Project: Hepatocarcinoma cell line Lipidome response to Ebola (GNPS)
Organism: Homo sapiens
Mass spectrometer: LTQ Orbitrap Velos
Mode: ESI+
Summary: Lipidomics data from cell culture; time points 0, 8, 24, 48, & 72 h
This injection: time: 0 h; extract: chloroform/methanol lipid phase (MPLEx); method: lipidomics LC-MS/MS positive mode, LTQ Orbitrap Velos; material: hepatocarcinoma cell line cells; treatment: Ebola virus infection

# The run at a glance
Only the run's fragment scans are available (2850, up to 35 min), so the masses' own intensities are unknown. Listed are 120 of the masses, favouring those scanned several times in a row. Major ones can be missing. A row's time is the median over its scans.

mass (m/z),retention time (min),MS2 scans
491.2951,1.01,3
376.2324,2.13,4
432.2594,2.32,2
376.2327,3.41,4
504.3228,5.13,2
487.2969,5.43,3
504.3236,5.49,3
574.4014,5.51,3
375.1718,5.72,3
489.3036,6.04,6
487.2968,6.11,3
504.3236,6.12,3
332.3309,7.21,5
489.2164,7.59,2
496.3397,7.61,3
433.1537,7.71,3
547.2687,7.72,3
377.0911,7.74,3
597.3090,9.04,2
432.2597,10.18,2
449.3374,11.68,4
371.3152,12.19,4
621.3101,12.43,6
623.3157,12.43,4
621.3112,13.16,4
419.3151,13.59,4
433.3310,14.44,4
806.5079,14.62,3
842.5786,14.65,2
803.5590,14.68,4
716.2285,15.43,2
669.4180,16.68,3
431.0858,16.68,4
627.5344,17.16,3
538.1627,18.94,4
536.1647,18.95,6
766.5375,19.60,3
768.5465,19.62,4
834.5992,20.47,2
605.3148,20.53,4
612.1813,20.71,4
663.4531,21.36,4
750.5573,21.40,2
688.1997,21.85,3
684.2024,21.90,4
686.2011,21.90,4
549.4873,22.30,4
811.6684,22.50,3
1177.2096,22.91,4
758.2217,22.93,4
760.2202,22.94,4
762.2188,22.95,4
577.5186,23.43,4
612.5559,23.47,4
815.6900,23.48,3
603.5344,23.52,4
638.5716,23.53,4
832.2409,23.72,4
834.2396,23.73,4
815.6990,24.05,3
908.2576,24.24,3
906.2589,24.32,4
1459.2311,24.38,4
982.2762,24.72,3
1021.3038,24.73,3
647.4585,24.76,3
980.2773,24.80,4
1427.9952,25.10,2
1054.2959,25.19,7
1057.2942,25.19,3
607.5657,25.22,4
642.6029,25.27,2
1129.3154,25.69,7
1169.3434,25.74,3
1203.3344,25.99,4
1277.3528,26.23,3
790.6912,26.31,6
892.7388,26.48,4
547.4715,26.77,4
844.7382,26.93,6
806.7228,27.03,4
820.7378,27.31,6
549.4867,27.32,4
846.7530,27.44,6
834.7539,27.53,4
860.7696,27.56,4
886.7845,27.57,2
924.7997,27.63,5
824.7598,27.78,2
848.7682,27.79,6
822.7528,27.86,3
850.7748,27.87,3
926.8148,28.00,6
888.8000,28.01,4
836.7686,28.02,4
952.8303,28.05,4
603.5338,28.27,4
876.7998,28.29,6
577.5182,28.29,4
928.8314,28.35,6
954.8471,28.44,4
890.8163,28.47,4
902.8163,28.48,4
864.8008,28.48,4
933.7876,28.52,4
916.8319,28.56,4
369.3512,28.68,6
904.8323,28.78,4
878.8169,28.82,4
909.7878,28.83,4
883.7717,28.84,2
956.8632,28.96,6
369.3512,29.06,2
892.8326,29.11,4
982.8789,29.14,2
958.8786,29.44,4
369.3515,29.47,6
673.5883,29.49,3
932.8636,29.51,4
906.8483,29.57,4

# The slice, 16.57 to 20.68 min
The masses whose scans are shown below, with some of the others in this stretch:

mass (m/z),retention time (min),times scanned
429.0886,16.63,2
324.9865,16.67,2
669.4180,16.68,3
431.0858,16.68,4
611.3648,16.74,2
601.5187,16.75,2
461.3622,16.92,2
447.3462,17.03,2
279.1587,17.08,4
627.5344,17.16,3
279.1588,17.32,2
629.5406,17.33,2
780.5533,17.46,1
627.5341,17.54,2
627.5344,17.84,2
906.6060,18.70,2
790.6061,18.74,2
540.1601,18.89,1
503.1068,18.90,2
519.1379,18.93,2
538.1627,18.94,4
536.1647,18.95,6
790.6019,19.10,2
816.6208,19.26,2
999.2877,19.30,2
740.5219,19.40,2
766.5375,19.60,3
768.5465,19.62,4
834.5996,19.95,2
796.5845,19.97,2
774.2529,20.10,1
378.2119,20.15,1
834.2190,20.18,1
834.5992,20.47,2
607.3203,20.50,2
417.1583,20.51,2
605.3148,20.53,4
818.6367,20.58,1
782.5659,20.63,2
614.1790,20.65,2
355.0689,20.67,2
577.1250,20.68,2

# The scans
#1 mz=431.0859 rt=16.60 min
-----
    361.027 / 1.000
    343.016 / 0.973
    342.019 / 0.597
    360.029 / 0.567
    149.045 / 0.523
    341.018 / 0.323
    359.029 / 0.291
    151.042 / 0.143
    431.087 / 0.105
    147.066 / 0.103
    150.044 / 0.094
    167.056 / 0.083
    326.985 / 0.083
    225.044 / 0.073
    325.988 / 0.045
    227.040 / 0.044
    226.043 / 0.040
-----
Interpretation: Likely metal adduct ion.

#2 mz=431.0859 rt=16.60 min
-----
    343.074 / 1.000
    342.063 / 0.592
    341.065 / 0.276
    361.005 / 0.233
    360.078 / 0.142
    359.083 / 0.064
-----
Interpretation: Ranked ion formulas (unconfirmed): C20H21ClNaO7+ 0.14. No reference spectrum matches.

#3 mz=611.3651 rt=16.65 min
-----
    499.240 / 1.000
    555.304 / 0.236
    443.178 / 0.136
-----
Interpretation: Tentative composition C40H52O3P+. Class: Benzene and substituted derivatives.
Fragment ions: m/z 443.178 C28H28O3P+; m/z 499.240 C32H36O3P+; m/z 555.304 C36H44O3P+ (C4H8 lost)
Candidates for C40H51O3P [M+H]+, with the chance of each: CC(C)(C)c1ccc(OP(Oc2ccc(-c3ccccc3)cc2)Oc2ccc(C(C)(C)C)cc2C(C)(C)C)c(C(C)(C)C)c1 (in silico) (0.10); not listed (0.90)

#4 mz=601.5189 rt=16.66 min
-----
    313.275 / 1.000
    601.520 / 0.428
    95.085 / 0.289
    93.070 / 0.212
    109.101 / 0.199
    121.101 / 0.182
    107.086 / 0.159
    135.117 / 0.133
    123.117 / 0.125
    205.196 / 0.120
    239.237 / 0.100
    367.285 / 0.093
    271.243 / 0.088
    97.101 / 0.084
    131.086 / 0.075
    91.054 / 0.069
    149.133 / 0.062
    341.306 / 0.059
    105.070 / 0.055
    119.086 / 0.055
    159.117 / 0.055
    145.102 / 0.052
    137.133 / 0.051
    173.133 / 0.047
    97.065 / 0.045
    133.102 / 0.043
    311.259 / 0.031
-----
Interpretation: Tentative composition C39H69O4+.
Fragment ions: m/z 91.054 C7H7+; m/z 93.070 C7H9+; m/z 95.085 C7H11+; m/z 97.065 C6H9O+; m/z 97.101 C7H13+; m/z 105.070 C8H9+; m/z 107.086 C8H11+; m/z 109.101 C8H13+; m/z 119.086 C9H11+; m/z 121.101 C9H13+; m/z 123.117 C9H15+; m/z 131.086 C10H11+; m/z 133.102 C10H13+; m/z 135.117 C10H15+; m/z 137.133 C10H17+; m/z 145.102 C11H13+; m/z 149.133 C11H17+; m/z 159.117 C12H15+; m/z 173.133 C13H17+; m/z 205.196 C15H25+; m/z 239.237 C16H31O+; m/z 271.243 C20H31+; m/z 313.275 C19H37O3+; m/z 341.306 C21H41O3+; m/z 367.285 C22H39O4+; m/z 601.520 precursor

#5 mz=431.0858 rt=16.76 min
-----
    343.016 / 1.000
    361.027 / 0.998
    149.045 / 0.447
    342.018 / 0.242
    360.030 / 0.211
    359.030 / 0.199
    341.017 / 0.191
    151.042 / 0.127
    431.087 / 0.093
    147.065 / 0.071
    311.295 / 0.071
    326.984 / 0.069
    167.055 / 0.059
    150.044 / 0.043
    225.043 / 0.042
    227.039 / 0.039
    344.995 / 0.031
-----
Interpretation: Likely metal adduct ion.

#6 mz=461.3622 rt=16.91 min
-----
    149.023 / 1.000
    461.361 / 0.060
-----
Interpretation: C29H49O4+; most likely C29H48O4 as [M+H]+. No structure assigned. Class: Benzene and substituted derivatives. A better scan would help confirm this.
Fragment ions: m/z 149.023 C8H5O3+; m/z 461.361 precursor
Candidates for C29H48O4 [M+H]+, with the chance of each: 1-O-decyl 2-O-undecyl benzene-1,2-dicarboxylate, CCCCCCCCCCCOC(=O)c1ccccc1C(=O)OCCCCCCCCCC (0.21); 2-henicosoxycarbonylbenzoic acid, CCCCCCCCCCCCCCCCCCCCCOC(=O)c1ccccc1C(=O)O (0.10); not listed (0.69)

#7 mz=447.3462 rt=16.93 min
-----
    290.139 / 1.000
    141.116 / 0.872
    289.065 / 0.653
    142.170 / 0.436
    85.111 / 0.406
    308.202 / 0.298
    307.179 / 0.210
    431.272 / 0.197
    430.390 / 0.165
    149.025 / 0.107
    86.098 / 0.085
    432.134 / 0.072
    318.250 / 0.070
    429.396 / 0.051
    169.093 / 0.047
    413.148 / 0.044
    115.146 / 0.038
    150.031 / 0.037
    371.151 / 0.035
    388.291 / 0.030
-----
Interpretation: Tentative composition C28H47O4+. A better scan would help confirm this. Some main peaks are unassigned, so the spectrum may be mixed.

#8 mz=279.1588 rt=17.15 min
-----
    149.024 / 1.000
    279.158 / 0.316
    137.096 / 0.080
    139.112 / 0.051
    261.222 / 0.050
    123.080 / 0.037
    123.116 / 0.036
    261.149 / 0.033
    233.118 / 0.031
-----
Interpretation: [M+H]+ of C16H22O4; a weak lead is Dibutyl phthalate, CCCCOC(=O)c1ccccc1C(=O)OCCCC or something close to it. Class: Benzene and substituted derivatives.
Fragment ions: m/z 137.096 C9H13O+; m/z 139.112 C9H15O+; m/z 149.024 C8H5O3+; m/z 279.158 precursor

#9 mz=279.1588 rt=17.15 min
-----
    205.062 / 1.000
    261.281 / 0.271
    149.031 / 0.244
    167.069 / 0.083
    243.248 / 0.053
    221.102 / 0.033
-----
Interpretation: Ion formula C16H23O4+; adduct and structure open. A better scan would help confirm this. Some main peaks are unassigned, so the spectrum may be mixed.

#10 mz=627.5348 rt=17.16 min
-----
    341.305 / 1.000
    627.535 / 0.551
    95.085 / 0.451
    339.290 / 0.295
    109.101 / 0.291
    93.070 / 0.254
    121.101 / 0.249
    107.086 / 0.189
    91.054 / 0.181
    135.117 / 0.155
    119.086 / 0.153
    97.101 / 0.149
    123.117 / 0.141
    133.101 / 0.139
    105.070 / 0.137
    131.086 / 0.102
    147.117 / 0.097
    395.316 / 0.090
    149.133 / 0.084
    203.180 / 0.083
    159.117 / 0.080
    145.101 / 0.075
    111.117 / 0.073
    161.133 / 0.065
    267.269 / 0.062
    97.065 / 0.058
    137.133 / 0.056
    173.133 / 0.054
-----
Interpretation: Tentative composition C41H71O4+. Class: Glycerolipids.
Fragment ions: m/z 91.054 C7H7+; m/z 93.070 C7H9+; m/z 95.085 C7H11+; m/z 97.065 C6H9O+; m/z 97.101 C7H13+; m/z 105.070 C8H9+; m/z 107.086 C8H11+; m/z 109.101 C8H13+; m/z 111.117 C8H15+; m/z 119.086 C9H11+; m/z 121.101 C9H13+; m/z 123.117 C9H15+; m/z 131.086 C10H11+; m/z 133.101 C10H13+; m/z 135.117 C10H15+; m/z 137.133 C10H17+; m/z 145.101 C11H13+; m/z 147.117 C11H15+; m/z 149.133 C11H17+; m/z 159.117 C12H15+; m/z 161.133 C12H17+; m/z 173.133 C13H17+; m/z 203.180 C15H23+; m/z 267.269 C18H35O+; m/z 339.290 C21H39O3+; m/z 341.305 C21H41O3+; m/z 395.316 C24H43O4+; m/z 627.535 precursor

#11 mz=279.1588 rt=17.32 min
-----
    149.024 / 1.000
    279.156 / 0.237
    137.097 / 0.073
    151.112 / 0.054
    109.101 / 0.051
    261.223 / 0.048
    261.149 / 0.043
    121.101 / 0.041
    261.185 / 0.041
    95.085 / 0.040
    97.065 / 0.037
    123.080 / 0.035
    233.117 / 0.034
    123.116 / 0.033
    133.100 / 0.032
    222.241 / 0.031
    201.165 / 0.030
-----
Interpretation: C16H23O4+; most likely C16H22O4 as [M+H]+. No structure assigned. Class: Benzene and substituted derivatives.
Fragment ions: m/z 109.101 C8H13+; m/z 121.101 C9H13+; m/z 137.097 C9H13O+; m/z 149.024 C8H5O3+; m/z 151.112 C10H15O+; m/z 261.149 C16H21O3+ (H2O lost)

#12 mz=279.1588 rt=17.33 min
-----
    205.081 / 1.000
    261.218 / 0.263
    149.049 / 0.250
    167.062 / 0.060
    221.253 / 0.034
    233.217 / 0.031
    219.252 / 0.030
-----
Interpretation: Ion formula C16H23O4+; adduct and structure open. A better scan would help confirm this. Some main peaks are unassigned, so the spectrum may be mixed.

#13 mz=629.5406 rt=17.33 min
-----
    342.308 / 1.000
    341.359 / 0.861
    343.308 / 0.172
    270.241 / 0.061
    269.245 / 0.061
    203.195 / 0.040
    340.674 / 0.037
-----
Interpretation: Tentative composition C41H71O4+. The selected precursor is its M+2 isotope peak.

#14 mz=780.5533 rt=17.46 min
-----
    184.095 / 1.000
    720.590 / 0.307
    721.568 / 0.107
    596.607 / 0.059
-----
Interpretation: Tentative composition C44H79NO8P+.

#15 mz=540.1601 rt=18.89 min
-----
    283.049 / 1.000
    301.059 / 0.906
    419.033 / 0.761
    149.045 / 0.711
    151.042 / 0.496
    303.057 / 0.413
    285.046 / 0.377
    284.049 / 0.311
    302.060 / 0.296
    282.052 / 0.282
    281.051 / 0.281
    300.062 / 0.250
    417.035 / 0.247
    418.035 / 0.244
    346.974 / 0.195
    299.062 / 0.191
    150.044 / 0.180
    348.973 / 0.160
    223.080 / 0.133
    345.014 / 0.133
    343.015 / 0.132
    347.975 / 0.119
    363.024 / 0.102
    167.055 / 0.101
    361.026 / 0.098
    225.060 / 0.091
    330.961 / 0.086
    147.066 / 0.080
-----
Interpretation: Low-mass fragments fit 149.045 C5H9O5+, 147.066 C6H11O4+. No confident formula. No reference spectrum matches.

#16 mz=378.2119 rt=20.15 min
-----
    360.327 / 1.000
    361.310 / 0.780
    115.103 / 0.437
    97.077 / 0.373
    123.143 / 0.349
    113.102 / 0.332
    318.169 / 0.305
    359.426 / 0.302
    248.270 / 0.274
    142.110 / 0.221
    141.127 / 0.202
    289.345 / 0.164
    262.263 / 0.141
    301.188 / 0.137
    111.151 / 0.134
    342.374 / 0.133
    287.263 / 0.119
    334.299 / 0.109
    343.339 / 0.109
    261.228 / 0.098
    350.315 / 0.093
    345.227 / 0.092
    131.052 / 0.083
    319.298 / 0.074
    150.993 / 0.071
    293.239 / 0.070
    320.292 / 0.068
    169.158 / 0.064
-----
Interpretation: Low-mass fragments fit 141.127 C9H17O+. No confident formula. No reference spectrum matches.

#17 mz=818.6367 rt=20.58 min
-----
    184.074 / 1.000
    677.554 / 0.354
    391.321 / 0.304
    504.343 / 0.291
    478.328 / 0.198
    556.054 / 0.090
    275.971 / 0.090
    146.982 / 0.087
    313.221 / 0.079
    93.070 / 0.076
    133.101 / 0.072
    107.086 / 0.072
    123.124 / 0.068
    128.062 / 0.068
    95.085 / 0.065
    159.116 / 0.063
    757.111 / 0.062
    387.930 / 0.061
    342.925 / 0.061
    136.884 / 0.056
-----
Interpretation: Low-mass fragments fit 133.101 C10H13+, 107.086 C8H11+, 93.070 C7H9+. No confident formula. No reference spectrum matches.

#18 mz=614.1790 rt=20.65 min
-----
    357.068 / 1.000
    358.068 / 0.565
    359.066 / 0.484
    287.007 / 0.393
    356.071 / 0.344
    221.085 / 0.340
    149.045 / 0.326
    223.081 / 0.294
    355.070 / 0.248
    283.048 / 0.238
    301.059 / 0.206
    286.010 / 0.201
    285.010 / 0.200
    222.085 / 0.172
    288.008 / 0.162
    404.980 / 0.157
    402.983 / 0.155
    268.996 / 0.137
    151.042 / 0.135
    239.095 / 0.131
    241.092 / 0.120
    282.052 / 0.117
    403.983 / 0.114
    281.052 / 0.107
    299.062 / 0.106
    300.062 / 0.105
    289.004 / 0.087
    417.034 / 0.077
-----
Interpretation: Low-mass fragments fit 149.045 C5H9O5+. No confident formula. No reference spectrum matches.

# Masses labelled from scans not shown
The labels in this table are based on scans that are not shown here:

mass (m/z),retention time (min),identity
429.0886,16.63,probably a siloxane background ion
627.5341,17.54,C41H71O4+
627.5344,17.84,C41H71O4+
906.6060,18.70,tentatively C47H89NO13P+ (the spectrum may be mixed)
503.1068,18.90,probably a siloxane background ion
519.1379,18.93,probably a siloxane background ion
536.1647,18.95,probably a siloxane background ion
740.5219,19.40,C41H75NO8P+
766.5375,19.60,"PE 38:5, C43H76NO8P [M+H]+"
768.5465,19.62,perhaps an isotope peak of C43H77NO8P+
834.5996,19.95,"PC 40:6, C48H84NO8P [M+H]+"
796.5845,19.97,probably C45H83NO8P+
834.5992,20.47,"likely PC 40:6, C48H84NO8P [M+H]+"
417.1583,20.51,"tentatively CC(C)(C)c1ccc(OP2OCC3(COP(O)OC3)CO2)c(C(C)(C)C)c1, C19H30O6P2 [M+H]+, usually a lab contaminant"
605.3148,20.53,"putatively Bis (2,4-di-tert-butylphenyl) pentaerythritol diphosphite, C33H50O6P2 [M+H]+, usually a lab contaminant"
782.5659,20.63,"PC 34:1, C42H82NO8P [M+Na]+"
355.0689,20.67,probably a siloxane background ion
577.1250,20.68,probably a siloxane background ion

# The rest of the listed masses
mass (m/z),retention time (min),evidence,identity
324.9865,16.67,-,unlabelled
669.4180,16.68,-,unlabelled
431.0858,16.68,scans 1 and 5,probably a metal adduct ion
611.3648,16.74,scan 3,tentatively C40H52O3P+
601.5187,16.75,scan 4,tentatively C39H69O4+
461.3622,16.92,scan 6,probably C29H48O4 [M+H]+
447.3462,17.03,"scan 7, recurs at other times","tentatively C28H47O4+ (the spectrum may be mixed) (perhaps background, or a peak's tail)"
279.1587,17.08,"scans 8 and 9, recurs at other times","tentatively Dibutyl phthalate or an isomer, C16H22O4 [M+H]+, usually a lab contaminant (perhaps background, or a peak's tail)"
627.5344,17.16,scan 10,tentatively C41H71O4+
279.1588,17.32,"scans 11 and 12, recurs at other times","probably C16H22O4 [M+H]+ (perhaps background, or a peak's tail)"
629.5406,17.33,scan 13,perhaps an isotope peak of C41H71O4+
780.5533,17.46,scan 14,tentatively C44H79NO8P+
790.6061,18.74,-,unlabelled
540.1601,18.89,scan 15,unlabelled
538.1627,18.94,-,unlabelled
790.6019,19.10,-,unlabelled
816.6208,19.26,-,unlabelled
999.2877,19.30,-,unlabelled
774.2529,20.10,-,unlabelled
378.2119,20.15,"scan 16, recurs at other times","unlabelled (perhaps background, or a peak's tail)"
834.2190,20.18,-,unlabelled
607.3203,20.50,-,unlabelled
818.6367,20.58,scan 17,unlabelled
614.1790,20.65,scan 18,unlabelled